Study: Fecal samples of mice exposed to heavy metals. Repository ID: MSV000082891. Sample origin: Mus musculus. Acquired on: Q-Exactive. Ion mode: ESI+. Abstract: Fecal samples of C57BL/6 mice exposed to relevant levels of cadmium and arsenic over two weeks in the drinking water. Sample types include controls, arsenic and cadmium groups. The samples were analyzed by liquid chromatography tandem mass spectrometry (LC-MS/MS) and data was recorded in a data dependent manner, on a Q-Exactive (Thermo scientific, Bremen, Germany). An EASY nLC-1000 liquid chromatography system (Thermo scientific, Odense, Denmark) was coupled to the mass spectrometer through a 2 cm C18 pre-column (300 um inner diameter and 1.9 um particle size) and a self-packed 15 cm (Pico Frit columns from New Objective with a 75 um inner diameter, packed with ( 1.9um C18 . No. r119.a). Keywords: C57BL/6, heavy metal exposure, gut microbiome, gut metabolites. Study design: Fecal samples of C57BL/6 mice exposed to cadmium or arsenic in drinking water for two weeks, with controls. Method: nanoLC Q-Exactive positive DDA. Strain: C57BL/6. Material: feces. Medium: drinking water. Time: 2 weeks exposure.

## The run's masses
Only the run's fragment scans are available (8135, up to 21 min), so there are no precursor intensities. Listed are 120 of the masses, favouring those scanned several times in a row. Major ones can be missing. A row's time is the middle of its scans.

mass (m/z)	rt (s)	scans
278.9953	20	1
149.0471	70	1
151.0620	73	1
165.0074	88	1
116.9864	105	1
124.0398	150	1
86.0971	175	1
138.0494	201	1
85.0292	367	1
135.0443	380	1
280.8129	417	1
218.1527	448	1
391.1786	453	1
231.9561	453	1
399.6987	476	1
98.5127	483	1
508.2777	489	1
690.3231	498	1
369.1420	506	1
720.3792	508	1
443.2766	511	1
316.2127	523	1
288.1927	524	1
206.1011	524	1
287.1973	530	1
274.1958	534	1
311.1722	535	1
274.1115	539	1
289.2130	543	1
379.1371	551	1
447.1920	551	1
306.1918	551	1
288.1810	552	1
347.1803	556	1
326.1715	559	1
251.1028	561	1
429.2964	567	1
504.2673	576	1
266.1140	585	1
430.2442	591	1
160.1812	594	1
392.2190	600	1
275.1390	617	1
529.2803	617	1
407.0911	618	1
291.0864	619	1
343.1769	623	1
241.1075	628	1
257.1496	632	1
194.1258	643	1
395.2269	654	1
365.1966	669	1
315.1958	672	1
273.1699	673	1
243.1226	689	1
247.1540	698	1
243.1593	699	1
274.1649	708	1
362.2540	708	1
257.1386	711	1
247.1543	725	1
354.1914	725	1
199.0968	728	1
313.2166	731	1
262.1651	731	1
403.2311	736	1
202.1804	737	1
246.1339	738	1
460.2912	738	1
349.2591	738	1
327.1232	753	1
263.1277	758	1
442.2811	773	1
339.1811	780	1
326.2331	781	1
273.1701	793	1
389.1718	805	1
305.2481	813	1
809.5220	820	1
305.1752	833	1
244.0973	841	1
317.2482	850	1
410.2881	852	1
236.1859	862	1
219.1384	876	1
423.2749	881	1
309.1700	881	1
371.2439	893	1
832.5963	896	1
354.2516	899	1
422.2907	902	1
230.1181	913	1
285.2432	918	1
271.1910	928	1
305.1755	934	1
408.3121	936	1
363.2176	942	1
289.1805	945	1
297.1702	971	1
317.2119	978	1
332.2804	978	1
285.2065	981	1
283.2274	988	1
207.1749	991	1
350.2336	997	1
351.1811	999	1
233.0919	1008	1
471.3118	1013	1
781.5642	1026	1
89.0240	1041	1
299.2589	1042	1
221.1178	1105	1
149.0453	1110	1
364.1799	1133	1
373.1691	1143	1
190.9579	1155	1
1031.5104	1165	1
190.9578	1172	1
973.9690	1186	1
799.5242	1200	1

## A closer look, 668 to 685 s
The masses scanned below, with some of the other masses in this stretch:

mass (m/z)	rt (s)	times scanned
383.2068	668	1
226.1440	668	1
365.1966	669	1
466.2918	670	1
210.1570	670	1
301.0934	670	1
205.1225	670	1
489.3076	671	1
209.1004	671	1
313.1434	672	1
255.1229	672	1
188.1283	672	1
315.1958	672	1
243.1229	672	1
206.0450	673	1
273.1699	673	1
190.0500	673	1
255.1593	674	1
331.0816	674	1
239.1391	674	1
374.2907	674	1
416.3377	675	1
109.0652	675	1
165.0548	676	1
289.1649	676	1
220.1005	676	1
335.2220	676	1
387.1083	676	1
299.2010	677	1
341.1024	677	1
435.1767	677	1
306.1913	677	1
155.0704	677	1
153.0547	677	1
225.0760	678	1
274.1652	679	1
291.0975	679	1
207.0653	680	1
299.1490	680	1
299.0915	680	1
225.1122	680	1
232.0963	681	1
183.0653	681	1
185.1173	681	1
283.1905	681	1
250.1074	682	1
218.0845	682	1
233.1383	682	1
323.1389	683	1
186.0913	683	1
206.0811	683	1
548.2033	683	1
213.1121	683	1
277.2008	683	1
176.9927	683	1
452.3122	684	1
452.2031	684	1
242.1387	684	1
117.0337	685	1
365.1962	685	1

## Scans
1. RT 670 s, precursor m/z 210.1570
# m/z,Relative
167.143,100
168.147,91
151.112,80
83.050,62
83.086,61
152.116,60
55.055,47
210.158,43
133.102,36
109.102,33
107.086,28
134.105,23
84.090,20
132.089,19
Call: Composition C13H21O2+; not identified further. The selected precursor is its M+1 isotope peak. Estimated probability 0.98.

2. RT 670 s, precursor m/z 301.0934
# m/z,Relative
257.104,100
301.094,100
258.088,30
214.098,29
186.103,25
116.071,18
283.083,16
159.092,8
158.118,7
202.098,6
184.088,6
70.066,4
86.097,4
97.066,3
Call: [M+H]+ of C14H12N4O4; a weak lead is 2-(7,8-dimethyl-2,4-dioxobenzo[g]pteridin-10-yl)acetic acid, Cc1cc2nc3c(=O)[nH]c(=O)nc-3n(CC(=O)O)c2cc1C or something close to it. Estimated probability 0.50.
Peak assignments:
301.094 = C14H13N4O4+ (precursor)
283.083 = C14H11N4O3+ (loss of H2O)
258.088 = C13H12N3O3+ (loss of HNCO)
257.104 = C13H13N4O2+ (loss of CO2)
214.098 = C12H12N3O+ (loss of C2HNO3)
202.098 = C11H12N3O+ (loss of C3HNO3)
186.103 = C11H12N3+ (loss of C3HNO4)
184.088 = C11H10N3+ (loss of C3H3NO4)
159.092 = C10H11N2+ (loss of C4H2N2O4)
70.066 = C4H8N+
Chance of each structure for C14H12N4O4 [M+H]+:
2-(7,8-dimethyl-2,4-dioxobenzo[g]pteridin-10-yl)acetic acid, Cc1cc2nc3c(=O)[nH]c(=O)nc-3n(CC(=O)O)c2cc1C: 33%
none of these: 67%

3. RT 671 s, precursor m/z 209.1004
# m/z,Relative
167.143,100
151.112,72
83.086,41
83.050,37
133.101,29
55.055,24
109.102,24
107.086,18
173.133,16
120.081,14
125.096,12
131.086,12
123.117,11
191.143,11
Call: Ion formula probably C11H14NO3+. The selected precursor is its M+1 isotope peak.

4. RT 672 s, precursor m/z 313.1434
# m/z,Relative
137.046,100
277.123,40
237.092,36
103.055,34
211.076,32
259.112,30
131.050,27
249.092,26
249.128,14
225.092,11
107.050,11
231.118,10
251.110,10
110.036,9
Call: Ion formula probably C19H21O4+. Estimated probability 0.83.
Peak assignments:
277.123 = C19H17O2+ (loss of 2 H2O)
259.112 = C19H15O+ (loss of 3 H2O)
249.128 = C18H17O+ (loss of CH2O2 + H2O)
249.092 = C17H13O2+
237.092 = C16H13O2+ (loss of C3H8O2)
231.118 = C18H15+
225.092 = C15H13O2+ (loss of C4H8O2)
211.076 = C14H11O2+ (loss of C5H10O2)
131.050 = C9H7O+ (loss of C10H14O3)
107.050 = C7H7O+
103.055 = C8H7+
Chance of each structure for C19H20O4 [M+H]+:
O=C1CCc2ccc(O)c(c2)-c2cc(ccc2O)CCC(O)C1: 7%
11-O-Methylisocorniculatolide A, COc1ccc2cc1Oc1ccc(cc1)CCC(=O)OCCC2: 4%
none of these: 89%

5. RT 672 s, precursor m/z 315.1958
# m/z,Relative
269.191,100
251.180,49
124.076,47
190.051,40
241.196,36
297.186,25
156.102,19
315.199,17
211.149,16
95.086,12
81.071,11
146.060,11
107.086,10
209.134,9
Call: Composition C20H27O3+; not identified further. Estimated probability 1.00. Class: Prenol lipids.
Peak assignments:
315.199 = C20H27O3+ (precursor)
297.186 = C20H25O2+ (loss of H2O)
269.191 = C19H25O+ (loss of CH2O2)
251.180 = C19H23+ (loss of CH2O2 + H2O)
241.196 = C18H25+ (loss of C2H2O3)
211.149 = C16H19+ (loss of C4H8O3)
209.134 = C16H17+ (loss of C4H10O3)
107.086 = C8H11+
95.086 = C7H11+
81.071 = C6H9+

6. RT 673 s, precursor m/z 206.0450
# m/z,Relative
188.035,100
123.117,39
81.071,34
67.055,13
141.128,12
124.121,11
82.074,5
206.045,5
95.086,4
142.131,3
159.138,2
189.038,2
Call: Ion C10H8NO4+, likely [M+H]+ of C10H7NO4; structure open.

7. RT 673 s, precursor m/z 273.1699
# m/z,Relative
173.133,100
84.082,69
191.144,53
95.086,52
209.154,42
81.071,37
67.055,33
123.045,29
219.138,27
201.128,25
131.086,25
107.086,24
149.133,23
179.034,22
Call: Neutral losses: 3 H2O to 219.138, CH2O2 + H2O to 209.154. Small ions: 149.133 C11H17+, 107.086 C8H11+, 95.086 C7H11+, 84.082 C5H10N+, 81.071 C6H9+, 67.055 C5H7+. Commonly read as 84.082 (lysine or pipecolate immonium), though other structures fit.

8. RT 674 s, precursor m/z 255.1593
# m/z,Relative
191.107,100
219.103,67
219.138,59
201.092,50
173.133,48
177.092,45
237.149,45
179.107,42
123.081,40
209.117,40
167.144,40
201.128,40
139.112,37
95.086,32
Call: Ion C14H23O4+, likely [M+H]+ of C14H22O4; structure open. A better scan would help confirm this. Estimated probability 0.84.
Peak assignments:
237.149 = C14H21O3+ (loss of H2O)
219.138 = C14H19O2+ (loss of 2 H2O)
209.117 = C12H17O3+ (loss of C2H6O)
201.128 = C14H17O+ (loss of 3 H2O)
191.107 = C12H15O2+
179.107 = C11H15O2+ (loss of C3H8O2)
177.092 = C11H13O2+
173.133 = C13H17+
167.144 = C11H19O+ (loss of C3H4O3)
139.112 = C9H15O+ (loss of C5H8O3)
123.081 = C8H11O+ (loss of C6H12O3)
95.086 = C7H11+ (loss of C7H12O4)

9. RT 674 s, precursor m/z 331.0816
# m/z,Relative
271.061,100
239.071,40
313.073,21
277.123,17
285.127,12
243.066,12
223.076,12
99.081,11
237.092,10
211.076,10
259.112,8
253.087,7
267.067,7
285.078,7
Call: Composition C17H15O7+; not identified further. Estimated probability 1.00.
Peak assignments:
313.073 = C17H13O6+ (loss of H2O)
285.078 = C16H13O5+ (loss of CH2O2)
271.061 = C15H11O5+ (loss of C2H4O2)
267.067 = C16H11O4+ (loss of CH2O2 + H2O)
253.087 = C16H13O3+ (loss of CH2O4)
243.066 = C14H11O4+ (loss of C3H4O3)
239.071 = C15H11O3+ (loss of C2H4O4)
223.076 = C15H11O2+ (loss of C2H4O5)
211.076 = C14H11O2+ (loss of C3H4O5)

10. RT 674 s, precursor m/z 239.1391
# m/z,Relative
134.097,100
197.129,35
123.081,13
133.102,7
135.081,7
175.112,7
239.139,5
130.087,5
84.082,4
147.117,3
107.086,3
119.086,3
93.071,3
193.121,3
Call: Ion formula probably C12H19N2O3+. Estimated probability 0.59.
Peak assignments:
239.139 = C12H19N2O3+ (precursor)
197.129 = C10H17N2O2+ (loss of C2H2O)
135.081 = C9H11O+ (loss of C3H8N2O2)
134.097 = C9H12N+ (loss of C3H7NO3)
133.102 = C10H13+ (loss of C2H6N2O3)
130.087 = C6H12NO2+ (loss of C6H7NO)
123.081 = C8H11O+ (loss of C4H8N2O2)
84.082 = C5H10N+ (loss of C7H9NO3)

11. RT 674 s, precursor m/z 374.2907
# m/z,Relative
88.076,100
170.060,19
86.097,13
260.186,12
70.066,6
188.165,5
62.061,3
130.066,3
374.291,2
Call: Ion C20H40NO5+, likely [M+H]+ of C20H39NO5; structure open. Estimated probability 0.81.
Peak assignments:
374.291 = C20H40NO5+ (precursor)
260.186 = C13H26NO4+ (loss of C7H14O)
188.165 = C10H22NO2+ (loss of C10H18O3)
88.076 = C4H10NO+
86.097 = C5H12N+
70.066 = C4H8N+

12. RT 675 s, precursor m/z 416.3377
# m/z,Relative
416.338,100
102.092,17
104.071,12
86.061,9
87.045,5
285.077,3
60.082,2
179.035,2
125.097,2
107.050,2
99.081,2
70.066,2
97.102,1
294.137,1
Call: Candidate ion formulas, none certain: C23H46NO5+, score 0.84. Assuming C23H46NO5+: peaks explained: 125.097 C8H13O+, 107.050 C7H7O+, 104.071 C4H10NO2+, 102.092 C5H12NO+, 99.081 C6H11O+, 97.102 C7H13+, 87.045 C4H7O2+, 86.061 C4H8NO+, 70.066 C4H8N+, 60.082 C3H10N+.

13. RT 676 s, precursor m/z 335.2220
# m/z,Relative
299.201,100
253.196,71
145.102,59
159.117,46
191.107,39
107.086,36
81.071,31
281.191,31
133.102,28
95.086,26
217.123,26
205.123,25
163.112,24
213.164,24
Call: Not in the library, but it fragments like 12-Ketolithocholic acid (CC(CCC(=O)O)C1CCC2C3CCC4CC(O)CCC4(C)C3CC(=O)C12C) offset by -56.0626 = -C4H8. Ion C20H31O4+, neutral C20H30O4. Treat the relationship as a lead only.
Peak assignments:
299.201 = C20H27O2+ (loss of 2 H2O)
281.191 = C20H25O+ (loss of 3 H2O)
253.196 = C19H25+
217.123 = C14H17O2+ (loss of C6H14O2)
213.164 = C16H21+ (loss of C4H10O4)
205.123 = C13H17O2+ (loss of C7H14O2)
159.117 = C12H15+ (loss of C8H16O4)
145.102 = C11H13+ (loss of C9H18O4)
133.102 = C10H13+
107.086 = C8H11+
95.086 = C7H11+
81.071 = C6H9+

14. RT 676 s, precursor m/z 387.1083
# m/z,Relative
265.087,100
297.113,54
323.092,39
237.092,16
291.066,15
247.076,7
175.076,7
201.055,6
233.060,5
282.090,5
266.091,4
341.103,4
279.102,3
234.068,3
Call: Ion C20H19O8+, likely [M+H]+ of C20H18O8; structure open. Estimated probability 0.96.
Peak assignments:
323.092 = C19H15O5+ (loss of CH2O2 + H2O)
297.113 = C18H17O4+ (loss of C2H2O4)
291.066 = C18H11O4+
265.087 = C17H13O3+ (loss of C3H6O5)
247.076 = C17H11O2+ (loss of C3H8O6)
237.092 = C16H13O2+ (loss of C4H6O6)
233.060 = C16H9O2+ (loss of C4H10O6)
201.055 = C12H9O3+ (loss of C8H10O5)
175.076 = C11H11O2+
Chance of each structure for C20H18O8 [M+H]+:
COc1cc(C=C2C(=O)OC(c3ccc(O)c(OC)c3)C2C(=O)O)ccc1O: 8%
COc1cc(C=C(C(=O)O)C(=Cc2ccc(O)c(OC)c2)C(=O)O)ccc1O: 6%
DCA-CC, COc1cc(C2Oc3c(OC)cc(C=CC(=O)O)cc3C2C(=O)O)ccc1O: 5%
COc1cc(C=C(C(=O)O)c2c(C=CC(=O)O)ccc(OC)c2O)ccc1O: 3%
none of these: 78%

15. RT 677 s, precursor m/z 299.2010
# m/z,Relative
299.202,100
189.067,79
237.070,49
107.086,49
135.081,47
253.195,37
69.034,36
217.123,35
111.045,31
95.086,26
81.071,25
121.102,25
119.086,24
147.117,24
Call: Ion formula probably C20H27O2+. Estimated probability 0.76.
Peak assignments:
299.202 = C20H27O2+ (precursor)
253.195 = C19H25+ (loss of CH2O2)
217.123 = C14H17O2+ (loss of C6H10)
147.117 = C11H15+ (loss of C9H12O2)
135.081 = C9H11O+ (loss of C11H16O)
121.102 = C9H13+ (loss of C11H14O2)
119.086 = C9H11+ (loss of C11H16O2)
111.045 = C6H7O2+ (loss of C14H20)
107.086 = C8H11+ (loss of C12H16O2)
95.086 = C7H11+
81.071 = C6H9+
69.034 = C4H5O+

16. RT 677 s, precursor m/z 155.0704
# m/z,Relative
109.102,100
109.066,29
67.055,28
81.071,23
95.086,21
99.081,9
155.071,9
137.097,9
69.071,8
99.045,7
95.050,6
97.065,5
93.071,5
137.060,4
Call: Composition C8H11O3+; not identified further. Possibly formed in the source. Estimated probability 1.00.
Peak assignments:
155.071 = C8H11O3+ (precursor)
137.060 = C8H9O2+ (loss of H2O)
109.066 = C7H9O+ (loss of CH2O2)
99.081 = C6H11O+ (loss of C2O2)
99.045 = C5H7O2+ (loss of C3H4O)
97.065 = C6H9O+ (loss of C2H2O2)
95.050 = C6H7O+ (loss of C2H4O2)
93.071 = C7H9+ (loss of CH2O3)
81.071 = C6H9+ (loss of C2H2O3)
69.071 = C5H9+ (loss of C3H2O3)
67.055 = C5H7+ (loss of C3H4O3)

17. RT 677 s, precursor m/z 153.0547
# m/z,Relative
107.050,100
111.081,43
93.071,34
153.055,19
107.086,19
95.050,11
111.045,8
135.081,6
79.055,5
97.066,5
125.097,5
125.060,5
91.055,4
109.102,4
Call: Ion C8H9O3+, likely [M+H]+ of C8H8O3; structure open. Estimated probability 0.82.
Peak assignments:
153.055 = C8H9O3+ (precursor)
125.060 = C7H9O2+ (loss of CO)
111.045 = C6H7O2+ (loss of C2H2O)
107.050 = C7H7O+ (loss of CH2O2)
97.066 = C6H9O+ (loss of C2O2)
95.050 = C6H7O+ (loss of C2H2O2)
91.055 = C7H7+ (loss of CH2O3)
79.055 = C6H7+ (loss of C2H2O3)
Chance of each structure for C8H8O3 [M+H]+:
4-hydroxyphenylacetic acid, O=C(O)Cc1ccc(O)cc1: 6%
3-Hydroxyphenylacetic acid, O=C(O)Cc1cccc(O)c1: 6%
2,4'-dihydroxyacetophenone, O=C(CO)c1ccc(O)cc1: 4%
none of these: 84%

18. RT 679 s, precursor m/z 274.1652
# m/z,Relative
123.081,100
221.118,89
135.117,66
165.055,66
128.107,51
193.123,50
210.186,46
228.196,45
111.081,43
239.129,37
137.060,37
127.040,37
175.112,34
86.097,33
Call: Ion formula probably C13H24NO5+. Estimated probability 0.59.
Peak assignments:
239.129 = C13H19O4+ (loss of H2O + NH3)
221.118 = C13H17O3+ (loss of 2 H2O + NH3)
193.123 = C12H17O2+
175.112 = C12H15O+
137.060 = C8H9O2+
135.117 = C10H15+ (loss of C3H9NO5)
128.107 = C7H14NO+ (loss of C6H10O4)
127.040 = C6H7O3+ (loss of C7H17NO2)
123.081 = C8H11O+ (loss of C5H13NO4)
111.081 = C7H11O+ (loss of C6H13NO4)
86.097 = C5H12N+ (loss of C8H12O5)

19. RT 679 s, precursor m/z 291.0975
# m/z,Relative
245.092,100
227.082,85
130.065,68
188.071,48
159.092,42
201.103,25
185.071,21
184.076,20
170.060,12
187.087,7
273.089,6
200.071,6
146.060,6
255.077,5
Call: Tentatively Malonyltryptophan, O=C(O)CC(=O)NC(Cc1c[nH]c2ccccc12)C(=O)O (C14H14N2O5, [M+H]+). Estimated probability 0.67.
Peak assignments:
273.089 = C14H13N2O4+ (loss of H2O)
255.077 = C14H11N2O3+ (loss of 2 H2O)
245.092 = C13H13N2O3+ (loss of CH2O2)
227.082 = C13H11N2O2+ (loss of CH2O2 + H2O)
201.103 = C12H13N2O+ (loss of C2H2O4)
200.071 = C12H10NO2+ (loss of C2H5NO3)
188.071 = C11H10NO2+ (loss of C3H5NO3)
187.087 = C11H11N2O+ (loss of C3H4O4)
185.071 = C11H9N2O+ (loss of C3H6O4)
184.076 = C12H10NO+ (loss of C2H5NO4)
170.060 = C11H8NO+ (loss of C3H7NO4)
159.092 = C10H11N2+ (loss of C4H4O5)
146.060 = C9H8NO+ (loss of C5H7NO4)
130.065 = C9H8N+ (loss of C5H7NO5)
Chance of each structure for C14H14N2O5 [M+H]+:
Malonyltryptophan, O=C(O)CC(=O)NC(Cc1c[nH]c2ccccc12)C(=O)O: 67%
none of these: 33%

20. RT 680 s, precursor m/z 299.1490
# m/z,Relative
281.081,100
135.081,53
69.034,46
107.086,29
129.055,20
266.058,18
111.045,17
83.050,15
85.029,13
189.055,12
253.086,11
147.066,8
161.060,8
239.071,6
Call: Ion formula probably C15H23O6+. A better scan would help confirm this. Estimated probability 0.62.
Peak assignments:
161.060 = C10H9O2+
147.066 = C6H11O4+ (loss of C9H12O2)
135.081 = C9H11O+ (loss of C6H12O5)
129.055 = C6H9O3+ (loss of C9H14O3)
111.045 = C6H7O2+ (loss of C9H16O4)
107.086 = C8H11+ (loss of C7H12O6)
85.029 = C4H5O2+
83.050 = C5H7O+
69.034 = C4H5O+

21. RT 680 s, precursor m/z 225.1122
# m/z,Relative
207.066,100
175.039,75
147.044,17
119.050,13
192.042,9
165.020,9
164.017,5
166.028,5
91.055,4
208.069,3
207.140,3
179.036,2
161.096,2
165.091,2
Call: Composition C12H17O4+; not identified further. A better scan would help confirm this.

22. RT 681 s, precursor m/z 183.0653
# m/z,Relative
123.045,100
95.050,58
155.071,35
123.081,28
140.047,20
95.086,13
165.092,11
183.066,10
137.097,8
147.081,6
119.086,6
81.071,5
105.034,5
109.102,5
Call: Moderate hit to Syringaldehyde, COc1cc(C=O)cc(OC)c1O; C9H10O4 as [M+H]+. The formula is firmer than the structure. Belongs to Benzenoids > Phenols.
Peak assignments:
183.066 = C9H11O4+ (precursor)
155.071 = C8H11O3+ (loss of CO)
140.047 = C7H8O3+•
123.045 = C7H7O2+ (loss of C2H4O2)
95.050 = C6H7O+ (loss of C3H4O3)

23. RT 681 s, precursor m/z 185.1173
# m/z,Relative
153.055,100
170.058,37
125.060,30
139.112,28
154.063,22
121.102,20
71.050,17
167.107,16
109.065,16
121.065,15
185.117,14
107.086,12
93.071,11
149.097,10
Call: Composition C10H17O3+; not identified further. Estimated probability 0.99.
Peak assignments:
185.117 = C10H17O3+ (precursor)
167.107 = C10H15O2+ (loss of H2O)
149.097 = C10H13O+ (loss of 2 H2O)
139.112 = C9H15O+ (loss of CH2O2)
125.060 = C7H9O2+ (loss of C3H8O)
121.102 = C9H13+ (loss of CH2O2 + H2O)
121.065 = C8H9O+
109.065 = C7H9O+ (loss of C3H8O2)
107.086 = C8H11+ (loss of C2H6O3)
93.071 = C7H9+ (loss of C3H8O3)
71.050 = C4H7O+ (loss of C6H10O2)

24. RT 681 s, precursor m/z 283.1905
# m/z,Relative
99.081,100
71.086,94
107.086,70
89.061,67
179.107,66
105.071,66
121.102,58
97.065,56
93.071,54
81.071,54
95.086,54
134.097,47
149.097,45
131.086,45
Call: Small ions: 134.097 C9H12N+, 121.102 C9H13+, 107.086 C8H11+, 105.071 C8H9+, 99.081 C6H11O+, 97.065 C6H9O+, 95.086 C7H11+, 93.071 C7H9+, 89.061 C4H9O2+, 81.071 C6H9+, 71.086 C5H11+. Commonly read as 89.061 (polyethylene glycol unit), though other structures fit.

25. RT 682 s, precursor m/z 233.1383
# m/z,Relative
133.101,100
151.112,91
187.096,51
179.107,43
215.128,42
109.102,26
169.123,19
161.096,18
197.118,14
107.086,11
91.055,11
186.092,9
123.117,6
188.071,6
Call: [M+H]+ of C11H20O5; a weak lead is 3-hydroxyundecanedioic acid, O=C(O)CCCCCCCC(O)CC(=O)O or something close to it. Estimated probability 0.51.
Peak assignments:
215.128 = C11H19O4+ (loss of H2O)
197.118 = C11H17O3+ (loss of 2 H2O)
179.107 = C11H15O2+ (loss of 3 H2O)
169.123 = C10H17O2+ (loss of CH2O2 + H2O)
161.096 = C11H13O+
151.112 = C10H15O+
133.101 = C10H13+
123.117 = C9H15+ (loss of C2H6O5)
109.102 = C8H13+ (loss of C3H8O5)
107.086 = C8H11+
91.055 = C7H7+
Chance of each structure for C11H20O5 [M+H]+:
3-hydroxyundecanedioic acid, O=C(O)CCCCCCCC(O)CC(=O)O: 22%
none of these: 78%

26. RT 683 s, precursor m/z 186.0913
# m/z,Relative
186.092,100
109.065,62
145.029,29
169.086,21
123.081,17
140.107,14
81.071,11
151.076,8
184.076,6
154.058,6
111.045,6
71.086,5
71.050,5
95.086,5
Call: Composition C12H12NO+; not identified further. Possibly formed in the source.

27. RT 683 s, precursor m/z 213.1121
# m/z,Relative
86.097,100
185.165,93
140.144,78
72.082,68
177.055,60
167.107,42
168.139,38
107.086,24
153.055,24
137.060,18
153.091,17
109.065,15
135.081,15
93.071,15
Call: Neutral losses: CH2O2 to 167.107, C2H4O2 to 153.091. Small ions: 109.065 C7H9O+, 107.086 C8H11+, 93.071 C7H9+, 72.082 C4H10N+.

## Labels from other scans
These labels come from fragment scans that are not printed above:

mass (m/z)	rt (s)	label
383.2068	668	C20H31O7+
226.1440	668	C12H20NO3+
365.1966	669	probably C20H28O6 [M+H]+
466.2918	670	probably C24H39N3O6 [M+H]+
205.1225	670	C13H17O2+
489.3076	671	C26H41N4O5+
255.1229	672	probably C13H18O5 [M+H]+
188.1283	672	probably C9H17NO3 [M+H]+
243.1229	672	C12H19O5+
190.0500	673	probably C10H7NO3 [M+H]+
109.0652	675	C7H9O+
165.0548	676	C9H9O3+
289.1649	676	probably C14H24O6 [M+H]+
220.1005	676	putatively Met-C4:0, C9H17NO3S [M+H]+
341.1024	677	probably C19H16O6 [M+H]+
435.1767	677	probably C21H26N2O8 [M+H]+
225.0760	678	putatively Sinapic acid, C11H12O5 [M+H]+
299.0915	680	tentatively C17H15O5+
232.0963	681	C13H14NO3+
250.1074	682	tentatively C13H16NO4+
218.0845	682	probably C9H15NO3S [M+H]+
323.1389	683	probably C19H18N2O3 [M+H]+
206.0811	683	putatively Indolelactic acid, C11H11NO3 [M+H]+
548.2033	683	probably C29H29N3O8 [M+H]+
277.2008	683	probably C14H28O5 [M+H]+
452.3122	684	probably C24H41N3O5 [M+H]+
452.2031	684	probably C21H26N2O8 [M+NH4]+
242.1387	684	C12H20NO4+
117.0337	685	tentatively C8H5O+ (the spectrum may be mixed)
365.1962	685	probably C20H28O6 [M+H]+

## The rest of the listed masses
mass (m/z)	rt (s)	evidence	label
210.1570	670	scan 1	perhaps an isotope peak of C13H21O2+
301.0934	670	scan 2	tentatively 2-(7,8-dimethyl-2,4-dioxobenzo[g]pteridin-10-yl)acetic acid or an isomer, C14H12N4O4 [M+H]+
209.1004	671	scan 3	perhaps an isotope peak of C11H14NO3+
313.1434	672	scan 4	tentatively C19H21O4+
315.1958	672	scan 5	C20H27O3+
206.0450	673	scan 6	probably C10H7NO4 [M+H]+
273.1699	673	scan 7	unknown
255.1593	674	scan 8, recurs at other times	probably C14H22O4 [M+H]+ (perhaps background, or a peak's tail)
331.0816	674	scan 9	C17H15O7+
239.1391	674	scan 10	tentatively C12H19N2O3+
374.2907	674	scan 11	probably C20H39NO5 [M+H]+
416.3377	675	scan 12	unknown
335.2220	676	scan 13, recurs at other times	C20H31O4+ (perhaps background, or a peak's tail)
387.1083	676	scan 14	probably C20H18O8 [M+H]+
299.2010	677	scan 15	tentatively C20H27O2+
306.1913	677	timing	probably [M+NH4]+ of the molecule that gives 289.1649 (C14H24O6)
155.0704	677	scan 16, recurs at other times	C8H11O3+ (perhaps background, or a peak's tail)
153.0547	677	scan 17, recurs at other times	probably C8H8O3 [M+H]+ (perhaps background, or a peak's tail)
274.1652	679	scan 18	tentatively C13H24NO5+
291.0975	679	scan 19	tentatively Malonyltryptophan, C14H14N2O5 [M+H]+
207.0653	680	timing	probably [M+H-H2O]+ of the molecule that gives 225.0760 (putatively Sinapic acid)
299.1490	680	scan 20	tentatively C15H23O6+
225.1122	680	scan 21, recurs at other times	probably C12H17O4+ (perhaps background, or a peak's tail)
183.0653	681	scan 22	tentatively Syringaldehyde or an isomer, C9H10O4 [M+H]+
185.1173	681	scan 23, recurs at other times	C10H17O3+ (perhaps background, or a peak's tail)
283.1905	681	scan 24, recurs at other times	unknown (perhaps background, or a peak's tail)
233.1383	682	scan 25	tentatively 3-hydroxyundecanedioic acid or an isomer, C11H20O5 [M+H]+
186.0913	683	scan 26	probably C12H12NO+
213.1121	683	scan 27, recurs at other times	unknown (perhaps background, or a peak's tail)
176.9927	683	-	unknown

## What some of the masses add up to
- At 676 s, 2 masses probably come from one molecule, C14H24O6: 289.1649 [M+H]+ and 306.1913 [M+NH4]+.
- At 678 s, 2 masses probably come from one molecule, putatively Sinapic acid (C11H12O5): 225.0760 [M+H]+ and 207.0653 [M+H-H2O]+.